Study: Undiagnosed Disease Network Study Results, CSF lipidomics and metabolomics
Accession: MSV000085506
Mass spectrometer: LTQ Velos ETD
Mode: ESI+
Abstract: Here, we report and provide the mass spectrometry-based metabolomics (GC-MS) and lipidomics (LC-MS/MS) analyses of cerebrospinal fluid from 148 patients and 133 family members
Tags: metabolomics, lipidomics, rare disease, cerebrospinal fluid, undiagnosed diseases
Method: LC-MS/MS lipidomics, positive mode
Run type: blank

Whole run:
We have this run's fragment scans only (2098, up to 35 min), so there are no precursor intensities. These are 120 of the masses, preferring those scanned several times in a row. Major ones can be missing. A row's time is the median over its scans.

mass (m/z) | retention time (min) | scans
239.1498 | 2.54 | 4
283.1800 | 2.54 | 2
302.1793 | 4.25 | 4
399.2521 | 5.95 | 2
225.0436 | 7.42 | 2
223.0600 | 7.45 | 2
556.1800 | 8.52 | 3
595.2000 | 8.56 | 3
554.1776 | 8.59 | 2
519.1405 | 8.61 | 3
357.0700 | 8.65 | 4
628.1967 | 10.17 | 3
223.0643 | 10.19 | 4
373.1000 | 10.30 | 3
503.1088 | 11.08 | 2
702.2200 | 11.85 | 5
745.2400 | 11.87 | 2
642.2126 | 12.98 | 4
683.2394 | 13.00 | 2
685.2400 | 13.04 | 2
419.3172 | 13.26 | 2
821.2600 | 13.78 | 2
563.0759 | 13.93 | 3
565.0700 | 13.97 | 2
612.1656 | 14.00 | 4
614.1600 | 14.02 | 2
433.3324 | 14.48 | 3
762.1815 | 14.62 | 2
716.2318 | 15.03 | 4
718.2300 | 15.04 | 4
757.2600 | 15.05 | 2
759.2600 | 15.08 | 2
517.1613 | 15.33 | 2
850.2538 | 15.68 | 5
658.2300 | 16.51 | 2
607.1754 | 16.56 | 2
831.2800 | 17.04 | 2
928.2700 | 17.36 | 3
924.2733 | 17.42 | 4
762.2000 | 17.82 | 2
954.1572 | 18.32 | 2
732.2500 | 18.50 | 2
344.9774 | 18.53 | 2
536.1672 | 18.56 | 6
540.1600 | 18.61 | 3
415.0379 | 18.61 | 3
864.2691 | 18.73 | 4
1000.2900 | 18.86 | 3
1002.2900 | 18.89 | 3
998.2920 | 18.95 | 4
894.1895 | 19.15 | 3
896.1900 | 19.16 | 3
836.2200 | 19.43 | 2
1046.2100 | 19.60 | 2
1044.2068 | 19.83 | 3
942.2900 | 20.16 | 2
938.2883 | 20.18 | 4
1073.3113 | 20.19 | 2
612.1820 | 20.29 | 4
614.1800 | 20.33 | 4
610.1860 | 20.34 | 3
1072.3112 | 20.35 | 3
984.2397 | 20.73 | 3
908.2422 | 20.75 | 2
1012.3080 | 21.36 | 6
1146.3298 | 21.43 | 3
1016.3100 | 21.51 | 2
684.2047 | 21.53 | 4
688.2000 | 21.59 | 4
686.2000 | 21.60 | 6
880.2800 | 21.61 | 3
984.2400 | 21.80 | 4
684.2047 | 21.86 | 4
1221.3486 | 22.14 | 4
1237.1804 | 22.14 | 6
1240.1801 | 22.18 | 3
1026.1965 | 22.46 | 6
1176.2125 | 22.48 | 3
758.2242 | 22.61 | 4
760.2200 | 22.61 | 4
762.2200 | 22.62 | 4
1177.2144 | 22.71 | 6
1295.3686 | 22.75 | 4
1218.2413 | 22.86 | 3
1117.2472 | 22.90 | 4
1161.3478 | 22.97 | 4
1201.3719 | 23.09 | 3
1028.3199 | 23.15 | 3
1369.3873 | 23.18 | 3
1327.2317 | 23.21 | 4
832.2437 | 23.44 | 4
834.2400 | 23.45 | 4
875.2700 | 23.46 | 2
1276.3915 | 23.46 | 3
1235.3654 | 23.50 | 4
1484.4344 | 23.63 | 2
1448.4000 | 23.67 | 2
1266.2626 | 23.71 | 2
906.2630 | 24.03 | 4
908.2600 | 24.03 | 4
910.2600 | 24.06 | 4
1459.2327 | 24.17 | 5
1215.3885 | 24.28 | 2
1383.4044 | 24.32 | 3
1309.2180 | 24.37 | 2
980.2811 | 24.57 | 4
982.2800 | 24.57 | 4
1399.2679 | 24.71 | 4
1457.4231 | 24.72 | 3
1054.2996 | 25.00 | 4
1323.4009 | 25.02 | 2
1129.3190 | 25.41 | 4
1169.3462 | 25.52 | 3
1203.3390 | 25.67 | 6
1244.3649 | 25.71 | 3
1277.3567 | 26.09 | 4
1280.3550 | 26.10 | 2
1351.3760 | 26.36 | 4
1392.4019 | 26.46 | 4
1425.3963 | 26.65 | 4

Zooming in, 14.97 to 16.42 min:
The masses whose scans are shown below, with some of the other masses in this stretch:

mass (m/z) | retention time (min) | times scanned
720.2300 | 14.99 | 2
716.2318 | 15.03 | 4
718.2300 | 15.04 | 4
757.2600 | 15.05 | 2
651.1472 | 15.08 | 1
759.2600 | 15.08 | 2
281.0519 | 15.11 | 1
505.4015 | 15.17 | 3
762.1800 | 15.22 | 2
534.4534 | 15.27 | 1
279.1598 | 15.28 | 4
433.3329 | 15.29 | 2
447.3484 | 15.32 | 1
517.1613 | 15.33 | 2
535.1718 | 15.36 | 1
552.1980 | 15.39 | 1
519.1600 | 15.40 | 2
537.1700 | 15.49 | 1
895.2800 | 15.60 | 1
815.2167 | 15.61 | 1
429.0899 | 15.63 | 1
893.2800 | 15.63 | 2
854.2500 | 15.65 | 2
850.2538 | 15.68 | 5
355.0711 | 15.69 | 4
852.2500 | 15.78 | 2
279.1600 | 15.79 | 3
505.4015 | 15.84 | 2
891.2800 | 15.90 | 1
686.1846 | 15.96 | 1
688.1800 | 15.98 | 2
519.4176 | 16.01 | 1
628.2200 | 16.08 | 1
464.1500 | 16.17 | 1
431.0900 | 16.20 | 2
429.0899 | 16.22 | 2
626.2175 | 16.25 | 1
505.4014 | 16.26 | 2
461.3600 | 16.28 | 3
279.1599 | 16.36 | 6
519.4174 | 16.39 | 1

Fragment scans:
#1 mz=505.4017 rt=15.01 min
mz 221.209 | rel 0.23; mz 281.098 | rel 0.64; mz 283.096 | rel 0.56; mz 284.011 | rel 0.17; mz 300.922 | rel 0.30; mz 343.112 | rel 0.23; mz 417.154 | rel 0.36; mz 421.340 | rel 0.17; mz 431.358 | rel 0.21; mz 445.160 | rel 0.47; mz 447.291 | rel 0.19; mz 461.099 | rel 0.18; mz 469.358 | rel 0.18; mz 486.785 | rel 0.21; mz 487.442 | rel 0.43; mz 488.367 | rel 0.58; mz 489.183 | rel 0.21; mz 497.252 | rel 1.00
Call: Tentative composition C30H53N2O4+. A better scan would help confirm this. Much of the strong signal is not assigned to this ion.

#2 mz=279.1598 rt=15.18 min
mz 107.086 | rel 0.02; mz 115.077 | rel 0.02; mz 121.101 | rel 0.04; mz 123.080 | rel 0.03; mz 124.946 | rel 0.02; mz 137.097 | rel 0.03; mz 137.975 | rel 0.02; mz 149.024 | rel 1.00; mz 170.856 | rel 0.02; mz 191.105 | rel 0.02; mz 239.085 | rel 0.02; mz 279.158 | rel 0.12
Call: Tentatively Diisobutyl phthalate, CC(C)COC(=O)c1ccccc1C(=O)OCC(C)C or a related isomer (C16H22O4, [M+H]+). (p = 0.66). Likely class: Benzene and substituted derivatives.
Assigned peaks: 149.024: C8H5O3+ loss of C8H18O | 279.158: C16H23O4+ precursor

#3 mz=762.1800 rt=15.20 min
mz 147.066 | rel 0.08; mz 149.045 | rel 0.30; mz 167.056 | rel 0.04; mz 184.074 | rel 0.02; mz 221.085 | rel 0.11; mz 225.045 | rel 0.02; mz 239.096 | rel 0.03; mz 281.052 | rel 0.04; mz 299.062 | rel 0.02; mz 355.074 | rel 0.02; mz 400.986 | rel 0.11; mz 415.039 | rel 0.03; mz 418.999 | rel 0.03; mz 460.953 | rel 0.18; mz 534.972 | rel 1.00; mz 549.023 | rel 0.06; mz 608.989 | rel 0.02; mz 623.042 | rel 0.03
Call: Likely siloxane background ion. A better scan would help confirm this. (p = 0.89)

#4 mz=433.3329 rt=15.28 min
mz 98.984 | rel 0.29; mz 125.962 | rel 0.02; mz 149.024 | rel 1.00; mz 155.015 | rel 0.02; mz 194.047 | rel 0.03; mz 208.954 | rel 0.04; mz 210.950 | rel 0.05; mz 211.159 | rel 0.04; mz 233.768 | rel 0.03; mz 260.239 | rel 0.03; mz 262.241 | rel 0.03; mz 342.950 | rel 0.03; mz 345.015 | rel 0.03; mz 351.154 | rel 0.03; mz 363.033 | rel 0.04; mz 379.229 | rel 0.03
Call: Tentative composition C27H45O4+. (p = 0.58).
Possible structures for C27H44O4 [M+H]+ (probability): 0.16 2-O-decyl 1-O-nonyl benzene-1,2-dicarboxylate, CCCCCCCCCCOC(=O)c1ccccc1C(=O)OCCCCCCCCC | 0.84 other
Assigned peaks: 149.024: C8H5O3+

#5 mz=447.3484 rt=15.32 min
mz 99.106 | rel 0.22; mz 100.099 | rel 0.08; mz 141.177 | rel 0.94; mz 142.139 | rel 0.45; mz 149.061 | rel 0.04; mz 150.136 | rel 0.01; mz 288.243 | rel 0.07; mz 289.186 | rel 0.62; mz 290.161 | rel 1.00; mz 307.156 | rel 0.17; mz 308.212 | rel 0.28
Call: Tentative composition C28H47O4+. A better scan would help confirm this. Much of the strong signal is not assigned to this ion.

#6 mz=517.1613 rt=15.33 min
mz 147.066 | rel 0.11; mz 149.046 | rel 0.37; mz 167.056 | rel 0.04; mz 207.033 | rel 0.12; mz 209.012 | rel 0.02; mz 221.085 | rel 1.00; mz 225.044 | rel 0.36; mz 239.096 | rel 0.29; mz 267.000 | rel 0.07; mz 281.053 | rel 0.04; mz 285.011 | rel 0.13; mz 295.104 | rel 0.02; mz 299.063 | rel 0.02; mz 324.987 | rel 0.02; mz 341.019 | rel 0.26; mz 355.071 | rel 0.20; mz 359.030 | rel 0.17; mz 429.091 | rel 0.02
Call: Likely siloxane background ion. (p = 0.95)

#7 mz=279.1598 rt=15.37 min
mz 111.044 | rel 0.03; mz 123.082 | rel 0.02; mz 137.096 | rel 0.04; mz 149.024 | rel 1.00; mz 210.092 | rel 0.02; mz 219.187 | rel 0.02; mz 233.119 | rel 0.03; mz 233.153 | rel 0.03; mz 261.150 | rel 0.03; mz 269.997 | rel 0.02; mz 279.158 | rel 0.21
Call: Ion C16H23O4+, likely [M+H]+ of C16H22O4; structure open. (p = 0.76). Likely class: Benzene and substituted derivatives.
Assigned peaks: 149.024: C8H5O3+ loss of C8H18O | 279.158: C16H23O4+ precursor

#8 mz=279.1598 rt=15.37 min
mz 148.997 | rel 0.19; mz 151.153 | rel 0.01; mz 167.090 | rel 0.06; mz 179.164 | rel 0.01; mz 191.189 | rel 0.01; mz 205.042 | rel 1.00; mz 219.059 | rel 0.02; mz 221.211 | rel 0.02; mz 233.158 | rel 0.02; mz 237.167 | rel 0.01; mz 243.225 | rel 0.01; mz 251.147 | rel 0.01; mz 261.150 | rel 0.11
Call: Tentative composition C16H23O4+. A better scan would help confirm this. Much of the strong signal is not assigned to this ion.

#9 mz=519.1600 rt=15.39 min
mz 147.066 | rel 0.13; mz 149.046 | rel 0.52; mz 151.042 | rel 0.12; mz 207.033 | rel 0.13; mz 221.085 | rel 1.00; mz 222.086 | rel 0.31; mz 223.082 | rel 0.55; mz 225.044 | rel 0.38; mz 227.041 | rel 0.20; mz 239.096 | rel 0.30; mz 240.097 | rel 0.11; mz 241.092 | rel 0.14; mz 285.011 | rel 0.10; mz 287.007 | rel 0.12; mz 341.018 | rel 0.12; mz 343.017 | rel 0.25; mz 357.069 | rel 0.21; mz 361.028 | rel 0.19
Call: Likely siloxane background ion. (p = 0.95)

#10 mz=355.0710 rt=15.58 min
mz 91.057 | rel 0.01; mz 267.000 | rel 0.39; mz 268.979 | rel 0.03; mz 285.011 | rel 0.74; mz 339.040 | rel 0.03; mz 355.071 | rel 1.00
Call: Likely siloxane background ion. (p = 0.95)

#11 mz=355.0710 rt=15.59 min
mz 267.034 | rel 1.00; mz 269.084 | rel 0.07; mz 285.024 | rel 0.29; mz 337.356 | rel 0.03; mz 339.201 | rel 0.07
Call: Likely siloxane background ion. A better scan would help confirm this. (p = 0.93)

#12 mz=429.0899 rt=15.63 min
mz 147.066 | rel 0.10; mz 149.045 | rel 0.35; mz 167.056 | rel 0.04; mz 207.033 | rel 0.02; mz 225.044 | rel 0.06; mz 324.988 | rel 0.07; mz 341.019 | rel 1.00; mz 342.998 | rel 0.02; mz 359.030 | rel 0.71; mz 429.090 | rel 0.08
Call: Likely siloxane background ion. (p = 0.95)

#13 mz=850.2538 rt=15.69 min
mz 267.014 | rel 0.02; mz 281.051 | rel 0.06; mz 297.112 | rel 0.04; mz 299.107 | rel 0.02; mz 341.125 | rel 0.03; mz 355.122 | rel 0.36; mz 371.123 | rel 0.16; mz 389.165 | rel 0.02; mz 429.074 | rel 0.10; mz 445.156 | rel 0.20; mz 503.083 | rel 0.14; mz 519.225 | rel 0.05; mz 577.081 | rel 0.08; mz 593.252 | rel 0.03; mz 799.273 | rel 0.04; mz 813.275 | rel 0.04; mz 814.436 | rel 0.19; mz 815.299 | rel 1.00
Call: Likely siloxane background ion. A better scan would help confirm this. (p = 0.93)

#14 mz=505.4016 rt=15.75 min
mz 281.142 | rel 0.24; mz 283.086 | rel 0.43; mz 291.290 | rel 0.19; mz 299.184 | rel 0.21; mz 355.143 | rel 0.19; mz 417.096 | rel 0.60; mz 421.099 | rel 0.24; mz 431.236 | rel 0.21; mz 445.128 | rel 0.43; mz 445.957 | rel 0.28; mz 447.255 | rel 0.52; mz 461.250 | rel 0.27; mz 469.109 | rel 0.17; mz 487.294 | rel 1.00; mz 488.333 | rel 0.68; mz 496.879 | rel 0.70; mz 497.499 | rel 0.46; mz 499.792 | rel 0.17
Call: Tentative composition C30H53N2O4+. A better scan would help confirm this. Much of the strong signal is not assigned to this ion.

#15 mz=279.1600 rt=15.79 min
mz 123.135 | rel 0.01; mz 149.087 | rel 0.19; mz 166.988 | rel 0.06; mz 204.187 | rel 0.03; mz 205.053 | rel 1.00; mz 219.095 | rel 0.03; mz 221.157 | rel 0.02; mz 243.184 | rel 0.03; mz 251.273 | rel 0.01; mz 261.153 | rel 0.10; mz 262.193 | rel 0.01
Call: Composition C16H23O4+; not identified further. A better scan would help confirm this. Much of the strong signal is not assigned to this ion.

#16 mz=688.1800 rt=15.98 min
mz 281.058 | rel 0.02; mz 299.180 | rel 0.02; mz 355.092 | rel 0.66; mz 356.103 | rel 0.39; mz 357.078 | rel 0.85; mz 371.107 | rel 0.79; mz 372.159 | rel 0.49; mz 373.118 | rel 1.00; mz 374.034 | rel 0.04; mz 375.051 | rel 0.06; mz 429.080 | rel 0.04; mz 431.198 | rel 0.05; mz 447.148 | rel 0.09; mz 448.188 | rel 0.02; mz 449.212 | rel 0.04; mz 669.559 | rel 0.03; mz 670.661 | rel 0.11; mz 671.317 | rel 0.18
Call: Likely siloxane background ion. A better scan would help confirm this. (p = 0.93)

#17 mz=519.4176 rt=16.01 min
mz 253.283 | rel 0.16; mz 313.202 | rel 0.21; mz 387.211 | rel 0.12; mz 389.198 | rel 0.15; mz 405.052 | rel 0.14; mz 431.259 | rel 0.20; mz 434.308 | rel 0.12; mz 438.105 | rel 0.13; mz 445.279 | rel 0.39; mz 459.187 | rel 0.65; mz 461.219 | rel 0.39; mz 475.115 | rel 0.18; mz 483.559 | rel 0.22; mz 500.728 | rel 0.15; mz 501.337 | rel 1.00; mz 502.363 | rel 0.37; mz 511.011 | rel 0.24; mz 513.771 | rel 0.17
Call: Tentative composition C31H55N2O4+. A better scan would help confirm this.

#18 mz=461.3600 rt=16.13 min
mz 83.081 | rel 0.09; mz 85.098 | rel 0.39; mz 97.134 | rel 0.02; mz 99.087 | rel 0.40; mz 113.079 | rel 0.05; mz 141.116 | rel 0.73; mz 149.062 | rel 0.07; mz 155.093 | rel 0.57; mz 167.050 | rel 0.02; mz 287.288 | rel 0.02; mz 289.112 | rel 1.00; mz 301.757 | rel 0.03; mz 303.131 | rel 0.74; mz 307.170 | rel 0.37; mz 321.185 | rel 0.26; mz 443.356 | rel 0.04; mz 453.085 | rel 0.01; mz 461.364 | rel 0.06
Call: Tentative composition C29H49O4+. A better scan would help confirm this. Much of the strong signal is not assigned to this ion.

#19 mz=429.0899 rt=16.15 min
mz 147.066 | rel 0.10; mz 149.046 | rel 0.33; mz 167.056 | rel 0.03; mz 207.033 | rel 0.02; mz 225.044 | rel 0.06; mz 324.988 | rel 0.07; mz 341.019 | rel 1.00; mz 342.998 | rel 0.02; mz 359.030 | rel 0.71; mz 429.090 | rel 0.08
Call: Likely siloxane background ion. (p = 0.95)

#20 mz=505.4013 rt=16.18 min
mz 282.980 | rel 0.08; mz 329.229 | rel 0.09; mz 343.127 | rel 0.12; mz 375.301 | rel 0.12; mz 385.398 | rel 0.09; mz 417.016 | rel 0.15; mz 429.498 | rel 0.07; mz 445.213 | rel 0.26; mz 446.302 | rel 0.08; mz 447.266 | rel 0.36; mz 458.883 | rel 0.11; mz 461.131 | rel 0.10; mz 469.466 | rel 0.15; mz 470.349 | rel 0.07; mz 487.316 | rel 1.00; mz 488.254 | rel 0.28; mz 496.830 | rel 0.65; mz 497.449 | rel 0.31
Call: Tentative composition C30H53N2O4+. A better scan would help confirm this. Much of the strong signal is not assigned to this ion.

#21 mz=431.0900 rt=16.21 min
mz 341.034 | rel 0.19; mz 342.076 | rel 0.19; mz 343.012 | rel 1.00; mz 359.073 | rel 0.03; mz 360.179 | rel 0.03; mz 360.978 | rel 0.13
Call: Likely inorganic or metal-containing ion. A better scan would help confirm this. (p = 0.73)

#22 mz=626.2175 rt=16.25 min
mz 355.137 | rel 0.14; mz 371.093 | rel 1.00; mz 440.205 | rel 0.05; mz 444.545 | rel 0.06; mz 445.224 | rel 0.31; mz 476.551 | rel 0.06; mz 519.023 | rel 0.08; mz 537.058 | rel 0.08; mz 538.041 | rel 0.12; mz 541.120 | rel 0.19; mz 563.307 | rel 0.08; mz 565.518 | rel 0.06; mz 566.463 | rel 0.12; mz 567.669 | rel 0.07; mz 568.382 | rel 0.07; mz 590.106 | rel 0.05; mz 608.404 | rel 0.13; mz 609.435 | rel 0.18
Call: Likely siloxane background ion. A better scan would help confirm this. (p = 0.93)

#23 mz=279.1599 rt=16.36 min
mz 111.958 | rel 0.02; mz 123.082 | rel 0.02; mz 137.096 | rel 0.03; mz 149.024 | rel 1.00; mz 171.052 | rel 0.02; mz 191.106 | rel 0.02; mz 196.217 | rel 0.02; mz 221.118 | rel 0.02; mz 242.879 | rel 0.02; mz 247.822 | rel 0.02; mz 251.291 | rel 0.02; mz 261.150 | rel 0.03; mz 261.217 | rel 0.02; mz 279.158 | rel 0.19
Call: Ion C16H23O4+, likely [M+H]+ of C16H22O4; structure open. (p = 0.98). Likely class: Benzene and substituted derivatives.
Assigned peaks: 149.024: C8H5O3+ loss of C8H18O | 279.158: C16H23O4+ precursor

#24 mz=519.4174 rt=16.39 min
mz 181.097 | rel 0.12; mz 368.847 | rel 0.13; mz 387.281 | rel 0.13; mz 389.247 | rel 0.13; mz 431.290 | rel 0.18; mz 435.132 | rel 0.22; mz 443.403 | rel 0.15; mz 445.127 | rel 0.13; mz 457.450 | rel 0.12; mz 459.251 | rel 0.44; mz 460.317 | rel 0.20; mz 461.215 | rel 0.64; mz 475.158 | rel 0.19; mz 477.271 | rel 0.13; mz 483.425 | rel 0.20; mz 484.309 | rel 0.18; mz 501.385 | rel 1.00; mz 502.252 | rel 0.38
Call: Tentative composition C31H55N2O4+. A better scan would help confirm this.

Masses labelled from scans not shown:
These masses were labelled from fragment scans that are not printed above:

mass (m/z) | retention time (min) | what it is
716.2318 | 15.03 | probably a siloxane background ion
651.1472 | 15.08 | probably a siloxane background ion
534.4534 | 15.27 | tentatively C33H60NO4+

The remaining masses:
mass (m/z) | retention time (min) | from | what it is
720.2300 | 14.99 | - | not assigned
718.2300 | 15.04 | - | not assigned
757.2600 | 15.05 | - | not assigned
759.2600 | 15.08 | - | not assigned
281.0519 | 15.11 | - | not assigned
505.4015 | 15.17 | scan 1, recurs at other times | tentatively C30H53N2O4+ (the spectrum may be mixed) (perhaps background, or a peak's tail)
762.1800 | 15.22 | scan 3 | probably a siloxane background ion
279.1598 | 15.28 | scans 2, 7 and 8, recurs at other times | tentatively Diisobutyl phthalate or an isomer, C16H22O4 [M+H]+, usually a lab contaminant (perhaps background, or a peak's tail)
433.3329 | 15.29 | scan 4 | tentatively C27H45O4+
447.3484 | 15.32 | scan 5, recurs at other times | tentatively C28H47O4+ (the spectrum may be mixed) (perhaps background, or a peak's tail)
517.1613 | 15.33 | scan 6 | probably a siloxane background ion
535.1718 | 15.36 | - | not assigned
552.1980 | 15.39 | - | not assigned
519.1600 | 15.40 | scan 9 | probably a siloxane background ion
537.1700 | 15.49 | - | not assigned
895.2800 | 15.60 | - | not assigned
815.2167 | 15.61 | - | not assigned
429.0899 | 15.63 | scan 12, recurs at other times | probably a siloxane background ion (perhaps background, or a peak's tail)
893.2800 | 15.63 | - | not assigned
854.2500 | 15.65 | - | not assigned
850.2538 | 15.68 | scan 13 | probably a siloxane background ion
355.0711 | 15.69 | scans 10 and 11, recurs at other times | probably a siloxane background ion (perhaps background, or a peak's tail)
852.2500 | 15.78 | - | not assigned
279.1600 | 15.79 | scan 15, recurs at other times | probably C16H23O4+ (the spectrum may be mixed) (perhaps background, or a peak's tail)
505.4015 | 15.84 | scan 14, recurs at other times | tentatively C30H53N2O4+ (the spectrum may be mixed) (perhaps background, or a peak's tail)
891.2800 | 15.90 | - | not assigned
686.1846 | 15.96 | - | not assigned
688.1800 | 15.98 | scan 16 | probably a siloxane background ion
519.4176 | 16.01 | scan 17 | tentatively C31H55N2O4+
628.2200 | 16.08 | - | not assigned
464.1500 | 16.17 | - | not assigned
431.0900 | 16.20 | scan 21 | probably an inorganic or metal-containing ion
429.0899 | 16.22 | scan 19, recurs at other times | probably a siloxane background ion (perhaps background, or a peak's tail)
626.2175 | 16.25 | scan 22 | probably a siloxane background ion
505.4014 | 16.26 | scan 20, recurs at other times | tentatively C30H53N2O4+ (the spectrum may be mixed) (perhaps background, or a peak's tail)
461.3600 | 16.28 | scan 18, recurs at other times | tentatively C29H49O4+ (the spectrum may be mixed) (perhaps background, or a peak's tail)
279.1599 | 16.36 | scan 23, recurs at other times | probably C16H22O4 [M+H]+ (perhaps background, or a peak's tail)
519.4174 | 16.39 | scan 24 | tentatively C31H55N2O4+